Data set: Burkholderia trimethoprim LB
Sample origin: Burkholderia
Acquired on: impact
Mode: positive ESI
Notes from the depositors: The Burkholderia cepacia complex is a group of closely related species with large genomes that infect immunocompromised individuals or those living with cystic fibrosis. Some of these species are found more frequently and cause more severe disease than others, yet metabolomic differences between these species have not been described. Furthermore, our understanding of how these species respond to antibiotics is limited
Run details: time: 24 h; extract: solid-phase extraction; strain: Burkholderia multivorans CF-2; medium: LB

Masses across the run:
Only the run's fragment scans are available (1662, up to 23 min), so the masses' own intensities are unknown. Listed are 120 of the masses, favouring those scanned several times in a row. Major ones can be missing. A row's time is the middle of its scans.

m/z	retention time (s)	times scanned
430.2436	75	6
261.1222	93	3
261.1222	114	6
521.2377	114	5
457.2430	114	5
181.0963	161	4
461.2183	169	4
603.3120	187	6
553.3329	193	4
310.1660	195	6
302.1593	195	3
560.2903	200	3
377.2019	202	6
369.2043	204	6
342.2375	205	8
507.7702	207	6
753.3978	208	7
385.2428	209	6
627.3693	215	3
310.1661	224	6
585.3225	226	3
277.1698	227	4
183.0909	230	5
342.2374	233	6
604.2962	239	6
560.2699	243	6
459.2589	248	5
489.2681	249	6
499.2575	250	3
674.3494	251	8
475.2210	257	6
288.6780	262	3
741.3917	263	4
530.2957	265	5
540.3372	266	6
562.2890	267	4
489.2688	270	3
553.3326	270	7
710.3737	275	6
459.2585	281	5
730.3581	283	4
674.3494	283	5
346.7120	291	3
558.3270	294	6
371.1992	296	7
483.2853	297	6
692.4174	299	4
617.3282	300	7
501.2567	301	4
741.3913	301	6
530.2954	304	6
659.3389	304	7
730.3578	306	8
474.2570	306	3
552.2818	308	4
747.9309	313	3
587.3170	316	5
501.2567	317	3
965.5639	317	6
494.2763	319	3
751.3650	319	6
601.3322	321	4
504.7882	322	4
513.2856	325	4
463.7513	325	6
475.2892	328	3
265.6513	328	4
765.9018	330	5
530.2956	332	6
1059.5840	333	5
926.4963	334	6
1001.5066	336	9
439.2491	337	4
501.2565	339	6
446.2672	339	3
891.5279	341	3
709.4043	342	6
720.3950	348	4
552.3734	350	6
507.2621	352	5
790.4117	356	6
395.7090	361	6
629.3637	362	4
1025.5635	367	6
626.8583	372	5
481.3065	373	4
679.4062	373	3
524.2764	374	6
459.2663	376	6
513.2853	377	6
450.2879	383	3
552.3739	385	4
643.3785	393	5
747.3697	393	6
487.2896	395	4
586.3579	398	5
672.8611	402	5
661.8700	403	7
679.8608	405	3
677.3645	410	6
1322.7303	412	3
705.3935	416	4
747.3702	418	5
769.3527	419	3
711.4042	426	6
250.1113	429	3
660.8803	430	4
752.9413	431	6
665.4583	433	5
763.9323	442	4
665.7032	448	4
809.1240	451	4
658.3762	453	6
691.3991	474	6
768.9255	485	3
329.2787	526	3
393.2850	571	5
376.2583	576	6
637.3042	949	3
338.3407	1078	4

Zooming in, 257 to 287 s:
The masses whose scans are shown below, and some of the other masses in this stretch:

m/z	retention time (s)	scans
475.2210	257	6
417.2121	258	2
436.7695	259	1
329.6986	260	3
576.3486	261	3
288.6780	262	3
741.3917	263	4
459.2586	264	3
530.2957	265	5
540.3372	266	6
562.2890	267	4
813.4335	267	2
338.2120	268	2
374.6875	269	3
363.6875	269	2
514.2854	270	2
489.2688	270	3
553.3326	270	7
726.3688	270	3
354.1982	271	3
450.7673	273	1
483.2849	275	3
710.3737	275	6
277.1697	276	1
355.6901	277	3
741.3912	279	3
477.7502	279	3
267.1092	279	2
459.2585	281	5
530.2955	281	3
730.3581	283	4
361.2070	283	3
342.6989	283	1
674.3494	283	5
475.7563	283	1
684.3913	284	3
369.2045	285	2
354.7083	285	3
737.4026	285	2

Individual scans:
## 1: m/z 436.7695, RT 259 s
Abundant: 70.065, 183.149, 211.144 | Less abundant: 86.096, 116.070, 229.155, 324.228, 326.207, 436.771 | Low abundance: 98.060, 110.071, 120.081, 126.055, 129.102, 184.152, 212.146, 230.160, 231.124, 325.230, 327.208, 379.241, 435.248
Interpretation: Fragments with one fitting formula: 129.102 C6H13N2O+, 126.055 C6H8NO2+, 116.070 C5H10NO2+, 110.071 C5H8N3+, 98.060 C5H8NO+, 86.096 C5H12N+, 70.065 C4H8N+. Formula: undetermined. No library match.

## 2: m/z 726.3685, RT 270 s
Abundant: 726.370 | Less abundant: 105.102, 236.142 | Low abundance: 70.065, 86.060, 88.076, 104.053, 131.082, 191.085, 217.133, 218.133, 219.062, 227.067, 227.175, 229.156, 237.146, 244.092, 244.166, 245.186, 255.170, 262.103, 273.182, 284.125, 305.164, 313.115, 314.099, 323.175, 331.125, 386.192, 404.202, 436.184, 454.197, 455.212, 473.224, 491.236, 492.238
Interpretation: Fragments with one fitting formula: 131.082 C5H11N2O2+, 105.102 C4H13N2O+, 88.076 C4H10NO+, 86.060 C4H8NO+, 70.065 C4H8N+. Formula: undetermined. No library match.

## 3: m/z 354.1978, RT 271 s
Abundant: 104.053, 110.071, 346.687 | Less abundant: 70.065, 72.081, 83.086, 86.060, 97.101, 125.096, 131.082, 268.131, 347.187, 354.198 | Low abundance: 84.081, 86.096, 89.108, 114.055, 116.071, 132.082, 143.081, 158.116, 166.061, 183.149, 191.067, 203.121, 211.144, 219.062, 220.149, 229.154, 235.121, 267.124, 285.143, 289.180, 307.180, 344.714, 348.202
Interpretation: Fragments with one fitting formula: 143.081 C6H11N2O2+, 131.082 C5H11N2O2+, 125.096 C8H13O+, 116.071 C5H10NO2+, 114.055 C5H8NO2+, 110.071 C5H8N3+, 97.101 C7H13+, 86.096 C5H12N+, 86.060 C4H8NO+, 83.086 C6H11+, 72.081 C4H10N+, 70.065 C4H8N+. Formula: undetermined. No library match.

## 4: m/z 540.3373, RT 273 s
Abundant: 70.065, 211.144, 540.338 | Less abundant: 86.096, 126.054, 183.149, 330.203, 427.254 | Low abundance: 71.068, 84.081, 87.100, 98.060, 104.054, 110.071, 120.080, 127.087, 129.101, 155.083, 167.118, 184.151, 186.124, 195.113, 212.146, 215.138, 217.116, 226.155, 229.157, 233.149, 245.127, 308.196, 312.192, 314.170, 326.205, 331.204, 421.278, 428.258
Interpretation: [M+H]+ of C26H45N5O7; a weak lead is CCC(C)C(N)C(=O)N1CCCC1C(=O)N1CCCC1C(=O)NC(CC(C)C)C(=O)NC(C(=O)O)C(C)O or something close to it. Estimated probability 0.52.
Possible structures for C26H45N5O7 [M+H]+ (probability): 28% CCC(C)C(N)C(=O)N1CCCC1C(=O)N1CCCC1C(=O)NC(CC(C)C)C(=O)NC(C(=O)O)C(C)O; 3% CCC(C)C(N)C(=O)N1CCCC1C(=O)N1CCCC1C(=O)NC(C(=O)NC(C(=O)O)C(C)O)C(C)CC (in silico); 3% CC(C)CC(N)C(=O)N1CCCC1C(=O)N1CCCC1C(=O)NC(CC(C)C)C(=O)NC(C(=O)O)C(C)O (in silico); 66% not listed
Peak formulas, by exact mass: 540.338: precursor; 427.254: C20H35N4O6+; 330.203: C15H28N3O5+; 314.170: C14H24N3O5+; 312.192: C17H28O5+•; 308.196: C16H26N3O3+; 245.127: C14H17N2O2+; 233.149: C10H21N2O4+; 226.155: C11H20N3O2+; 215.138: C10H19N2O3+; 195.113: C10H15N2O2+; 186.124: C8H16N3O2+; 167.118: C9H15N2O+; 129.101: C6H13N2O+; 127.087: C6H11N2O+; 126.054: C6H8NO2+; 110.071: C5H8N3+; 98.060: C5H8NO+; 86.096: C5H12N+; 84.081: C5H10N+; 70.065: C4H8N+

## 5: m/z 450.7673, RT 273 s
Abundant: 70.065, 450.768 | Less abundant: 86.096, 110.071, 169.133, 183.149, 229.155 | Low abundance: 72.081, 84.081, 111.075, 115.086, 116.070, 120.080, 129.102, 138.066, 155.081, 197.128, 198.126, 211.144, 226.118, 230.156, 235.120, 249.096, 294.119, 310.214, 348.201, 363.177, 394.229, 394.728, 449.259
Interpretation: Fragments with one fitting formula: 169.133 C9H17N2O+, 155.081 C7H11N2O2+, 138.066 C6H8N3O+, 129.102 C6H13N2O+, 116.070 C5H10NO2+, 115.086 C5H11N2O+, 110.071 C5H8N3+, 86.096 C5H12N+, 84.081 C5H10N+, 72.081 C4H10N+, 70.065 C4H8N+. Formula: undetermined. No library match.

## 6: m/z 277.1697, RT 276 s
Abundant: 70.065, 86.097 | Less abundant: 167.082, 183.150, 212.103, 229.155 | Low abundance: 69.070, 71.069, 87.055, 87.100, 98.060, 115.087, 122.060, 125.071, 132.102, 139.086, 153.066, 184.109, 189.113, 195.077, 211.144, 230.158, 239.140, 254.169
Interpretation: Fragments with one fitting formula: 132.102 C6H14NO2+, 87.055 C3H7N2O+, 86.097 C5H12N+, 70.065 C4H8N+, 69.070 C5H9+. Formula: undetermined. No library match.

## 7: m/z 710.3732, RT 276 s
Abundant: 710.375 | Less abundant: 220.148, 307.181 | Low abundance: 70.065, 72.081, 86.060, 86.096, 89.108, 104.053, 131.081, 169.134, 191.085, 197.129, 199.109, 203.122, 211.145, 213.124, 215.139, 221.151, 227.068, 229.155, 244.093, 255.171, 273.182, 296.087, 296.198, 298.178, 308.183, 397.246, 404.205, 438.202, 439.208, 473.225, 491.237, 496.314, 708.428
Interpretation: Best ion formula, uncertain: C29H56N7O11S+. Estimated probability 0.51.
Peak formulas, by exact mass: 710.375: precursor; 491.237: C17H39N4O10S+; 438.202: C16H32N5O7S+; 404.205: C14H34N3O8S+; 397.246: C16H37N4O5S+; 296.087: C12H14N3O6+; 273.182: C14H21N6+; 244.093: C10H10N7O+; 227.068: C10H7N6O+; 220.148: C9H22N3OS+; 215.139: C10H19N2O3+; 213.124: C10H17N2O3+; 197.129: C10H17N2O2+; 169.134: C9H17N2O+; 131.081: C5H11N2O2+; 104.053: C4H10NS+; 89.108: C4H13N2+; 86.096: C5H12N+; 86.060: C4H8NO+; 72.081: C4H10N+; 70.065: C4H8N+

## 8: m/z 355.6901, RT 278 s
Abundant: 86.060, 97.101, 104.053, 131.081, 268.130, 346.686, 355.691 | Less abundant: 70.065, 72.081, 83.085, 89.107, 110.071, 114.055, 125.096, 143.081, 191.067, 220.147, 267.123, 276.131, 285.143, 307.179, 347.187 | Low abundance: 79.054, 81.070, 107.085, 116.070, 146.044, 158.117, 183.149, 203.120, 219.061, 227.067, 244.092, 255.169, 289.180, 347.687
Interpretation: Fragments with one fitting formula: 143.081 C6H11N2O2+, 131.081 C5H11N2O2+, 125.096 C8H13O+, 116.070 C5H10NO2+, 114.055 C5H8NO2+, 110.071 C5H8N3+, 107.085 C8H11+, 97.101 C7H13+, 89.107 C4H13N2+, 86.060 C4H8NO+, 83.085 C6H11+, 81.070 C6H9+, 79.054 C6H7+, 72.081 C4H10N+, 70.065 C4H8N+. Formula: undetermined. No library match.

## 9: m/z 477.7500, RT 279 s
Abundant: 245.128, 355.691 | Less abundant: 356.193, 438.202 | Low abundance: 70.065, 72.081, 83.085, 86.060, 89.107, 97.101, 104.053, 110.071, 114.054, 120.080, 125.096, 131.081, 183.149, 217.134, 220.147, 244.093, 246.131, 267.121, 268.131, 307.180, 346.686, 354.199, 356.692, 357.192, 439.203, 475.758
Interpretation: Fragments with one fitting formula: 131.081 C5H11N2O2+, 125.096 C8H13O+, 97.101 C7H13+, 89.107 C4H13N2+, 86.060 C4H8NO+, 83.085 C6H11+, 72.081 C4H10N+, 70.065 C4H8N+. Formula: undetermined. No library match.

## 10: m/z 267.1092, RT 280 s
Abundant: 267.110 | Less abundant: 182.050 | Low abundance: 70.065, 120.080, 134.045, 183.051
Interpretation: Ion formula C14H16N2NaO2+; adduct and structure open. Possibly formed in the source.

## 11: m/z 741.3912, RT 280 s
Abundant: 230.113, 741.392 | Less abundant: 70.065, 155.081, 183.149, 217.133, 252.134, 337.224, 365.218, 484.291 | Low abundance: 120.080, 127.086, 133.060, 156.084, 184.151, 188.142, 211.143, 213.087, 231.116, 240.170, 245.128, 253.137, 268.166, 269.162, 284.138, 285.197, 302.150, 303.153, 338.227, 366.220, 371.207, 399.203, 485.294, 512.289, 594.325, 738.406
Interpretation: Ion C36H53N8O9+, likely [M+H]+ of C36H52N8O9; structure open. Estimated probability 0.88.
Possible structures for C36H52N8O9 [M+H]+ (probability): 47% CCC(C)C(NC(=O)C1CCCN1C(=O)CNC(=O)C1CCCN1C(=O)C(N)Cc1ccccc1)C(=O)N1CCCC1C(=O)NC(CC(N)=O)C(=O)O; 53% not listed
Peak formulas, by exact mass: 741.392: precursor; 484.291: C26H38N5O4+; 371.207: C20H27N4O3+; 337.224: C17H29N4O3+; 302.150: C16H20N3O3+; 284.138: C16H18N3O2+; 252.134: C12H18N3O3+; 245.128: C14H17N2O2+; 240.170: C12H22N3O2+; 230.113: C9H16N3O4+; 217.133: C13H17N2O+; 213.087: C9H13N2O4+; 188.142: C13H18N+; 155.081: C7H11N2O2+; 127.086: C6H11N2O+; 70.065: C4H8N+

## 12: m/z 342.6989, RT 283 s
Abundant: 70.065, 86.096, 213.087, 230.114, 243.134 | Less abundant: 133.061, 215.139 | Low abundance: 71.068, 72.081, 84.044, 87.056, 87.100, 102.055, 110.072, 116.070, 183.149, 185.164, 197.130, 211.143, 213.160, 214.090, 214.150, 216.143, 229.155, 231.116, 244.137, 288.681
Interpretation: Fragments with one fitting formula: 116.070 C5H10NO2+, 102.055 C4H8NO2+, 86.096 C5H12N+, 84.044 C4H6NO+, 72.081 C4H10N+, 70.065 C4H8N+. Formula: undetermined. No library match.

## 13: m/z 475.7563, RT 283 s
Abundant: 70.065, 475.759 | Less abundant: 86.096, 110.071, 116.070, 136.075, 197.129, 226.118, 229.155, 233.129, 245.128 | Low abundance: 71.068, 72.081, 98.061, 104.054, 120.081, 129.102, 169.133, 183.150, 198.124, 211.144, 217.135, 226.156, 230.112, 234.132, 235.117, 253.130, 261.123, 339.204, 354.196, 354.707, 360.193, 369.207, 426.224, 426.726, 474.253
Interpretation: Fragments with one fitting formula: 169.133 C9H17N2O+, 136.075 C8H10NO+, 129.102 C6H13N2O+, 116.070 C5H10NO2+, 110.071 C5H8N3+, 86.096 C5H12N+, 72.081 C4H10N+, 70.065 C4H8N+. Formula: undetermined. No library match.

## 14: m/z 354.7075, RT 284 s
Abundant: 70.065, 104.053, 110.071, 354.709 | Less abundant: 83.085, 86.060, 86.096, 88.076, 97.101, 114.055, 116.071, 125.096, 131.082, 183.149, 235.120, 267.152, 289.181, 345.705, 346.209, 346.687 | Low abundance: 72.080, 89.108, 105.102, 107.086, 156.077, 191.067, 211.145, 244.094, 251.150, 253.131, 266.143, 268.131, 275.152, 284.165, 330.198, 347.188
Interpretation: Fragments with one fitting formula: 131.082 C5H11N2O2+, 125.096 C8H13O+, 116.071 C5H10NO2+, 110.071 C5H8N3+, 107.086 C8H11+, 105.102 C4H13N2O+, 97.101 C7H13+, 88.076 C4H10NO+, 86.096 C5H12N+, 86.060 C4H8NO+, 83.085 C6H11+, 72.080 C4H10N+, 70.065 C4H8N+. Formula: undetermined. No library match.

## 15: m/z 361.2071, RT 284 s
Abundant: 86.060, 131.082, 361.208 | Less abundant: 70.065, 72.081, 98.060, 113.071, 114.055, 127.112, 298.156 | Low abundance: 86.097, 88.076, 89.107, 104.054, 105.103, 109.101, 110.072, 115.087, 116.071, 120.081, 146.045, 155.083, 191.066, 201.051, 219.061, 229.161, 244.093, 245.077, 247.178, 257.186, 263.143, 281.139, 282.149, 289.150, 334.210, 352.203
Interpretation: Fragments with one fitting formula: 146.045 C5H8NO4+, 131.082 C5H11N2O2+, 127.112 C8H15O+, 116.071 C5H10NO2+, 115.087 C5H11N2O+, 114.055 C5H8NO2+, 113.071 C5H9N2O+, 109.101 C8H13+, 89.107 C4H13N2+, 88.076 C4H10NO+, 86.060 C4H8NO+, 72.081 C4H10N+, 70.065 C4H8N+. Ranked ion formulas (unconfirmed): C15H29N4O6+, score 0.13. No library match.

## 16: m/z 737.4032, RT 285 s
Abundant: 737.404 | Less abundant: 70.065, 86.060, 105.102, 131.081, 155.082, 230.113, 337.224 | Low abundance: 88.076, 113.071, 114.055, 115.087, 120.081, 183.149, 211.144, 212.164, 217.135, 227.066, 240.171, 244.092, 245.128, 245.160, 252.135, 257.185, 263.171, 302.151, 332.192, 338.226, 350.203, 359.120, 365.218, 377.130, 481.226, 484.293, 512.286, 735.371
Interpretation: Fragments with one fitting formula: 131.081 C5H11N2O2+, 115.087 C5H11N2O+, 114.055 C5H8NO2+, 113.071 C5H9N2O+, 105.102 C4H13N2O+, 88.076 C4H10NO+, 86.060 C4H8NO+, 70.065 C4H8N+. Formula: undetermined. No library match.

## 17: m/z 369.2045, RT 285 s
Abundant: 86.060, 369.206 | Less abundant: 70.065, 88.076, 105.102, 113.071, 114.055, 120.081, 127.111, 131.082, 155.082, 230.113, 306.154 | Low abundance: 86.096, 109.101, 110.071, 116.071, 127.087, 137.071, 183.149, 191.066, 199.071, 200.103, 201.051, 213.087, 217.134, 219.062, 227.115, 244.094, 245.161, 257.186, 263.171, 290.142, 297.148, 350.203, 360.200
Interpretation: Fragments with one fitting formula: 155.082 C7H11N2O2+, 131.082 C5H11N2O2+, 127.111 C8H15O+, 127.087 C6H11N2O+, 116.071 C5H10NO2+, 114.055 C5H8NO2+, 113.071 C5H9N2O+, 110.071 C5H8N3+, 109.101 C8H13+, 105.102 C4H13N2O+, 88.076 C4H10NO+, 86.096 C5H12N+, 86.060 C4H8NO+, 70.065 C4H8N+. Formula: undetermined. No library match.

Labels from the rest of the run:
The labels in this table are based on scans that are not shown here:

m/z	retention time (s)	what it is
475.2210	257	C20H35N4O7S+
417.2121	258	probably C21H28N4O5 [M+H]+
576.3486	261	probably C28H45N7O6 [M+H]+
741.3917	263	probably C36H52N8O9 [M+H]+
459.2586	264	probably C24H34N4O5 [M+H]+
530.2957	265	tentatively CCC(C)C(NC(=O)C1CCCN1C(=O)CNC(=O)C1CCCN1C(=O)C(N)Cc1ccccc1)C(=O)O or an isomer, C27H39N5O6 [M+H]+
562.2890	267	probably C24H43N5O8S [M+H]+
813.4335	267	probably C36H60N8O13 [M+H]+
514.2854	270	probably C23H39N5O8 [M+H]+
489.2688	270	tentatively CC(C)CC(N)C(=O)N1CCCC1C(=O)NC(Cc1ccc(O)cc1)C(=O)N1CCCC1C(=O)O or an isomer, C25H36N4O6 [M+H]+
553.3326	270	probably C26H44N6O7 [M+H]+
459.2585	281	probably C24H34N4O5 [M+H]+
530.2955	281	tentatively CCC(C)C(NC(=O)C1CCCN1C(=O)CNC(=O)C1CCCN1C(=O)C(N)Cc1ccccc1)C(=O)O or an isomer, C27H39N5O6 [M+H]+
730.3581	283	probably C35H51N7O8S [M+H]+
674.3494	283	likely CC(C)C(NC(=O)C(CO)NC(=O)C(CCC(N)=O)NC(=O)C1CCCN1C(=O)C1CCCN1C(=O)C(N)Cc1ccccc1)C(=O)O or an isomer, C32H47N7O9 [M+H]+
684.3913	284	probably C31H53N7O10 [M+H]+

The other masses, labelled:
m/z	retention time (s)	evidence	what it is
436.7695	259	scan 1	not assigned
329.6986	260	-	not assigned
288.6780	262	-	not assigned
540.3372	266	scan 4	tentatively CCC(C)C(N)C(=O)N1CCCC1C(=O)N1CCCC1C(=O)NC(CC(C)C)C(=O)NC(C(=O)O)C(C)O or an isomer, C26H45N5O7 [M+H]+
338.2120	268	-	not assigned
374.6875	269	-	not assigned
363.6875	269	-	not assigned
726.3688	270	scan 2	not assigned
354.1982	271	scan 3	not assigned
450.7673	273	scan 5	not assigned
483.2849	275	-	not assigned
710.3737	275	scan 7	tentatively C29H56N7O11S+
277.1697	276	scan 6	not assigned
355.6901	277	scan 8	not assigned
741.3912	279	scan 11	probably C36H52N8O9 [M+H]+
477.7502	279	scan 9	not assigned
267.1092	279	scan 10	probably C14H16N2NaO2+
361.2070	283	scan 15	not assigned
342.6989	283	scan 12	not assigned
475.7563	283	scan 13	not assigned
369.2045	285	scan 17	not assigned
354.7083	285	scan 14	not assigned
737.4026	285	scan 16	not assigned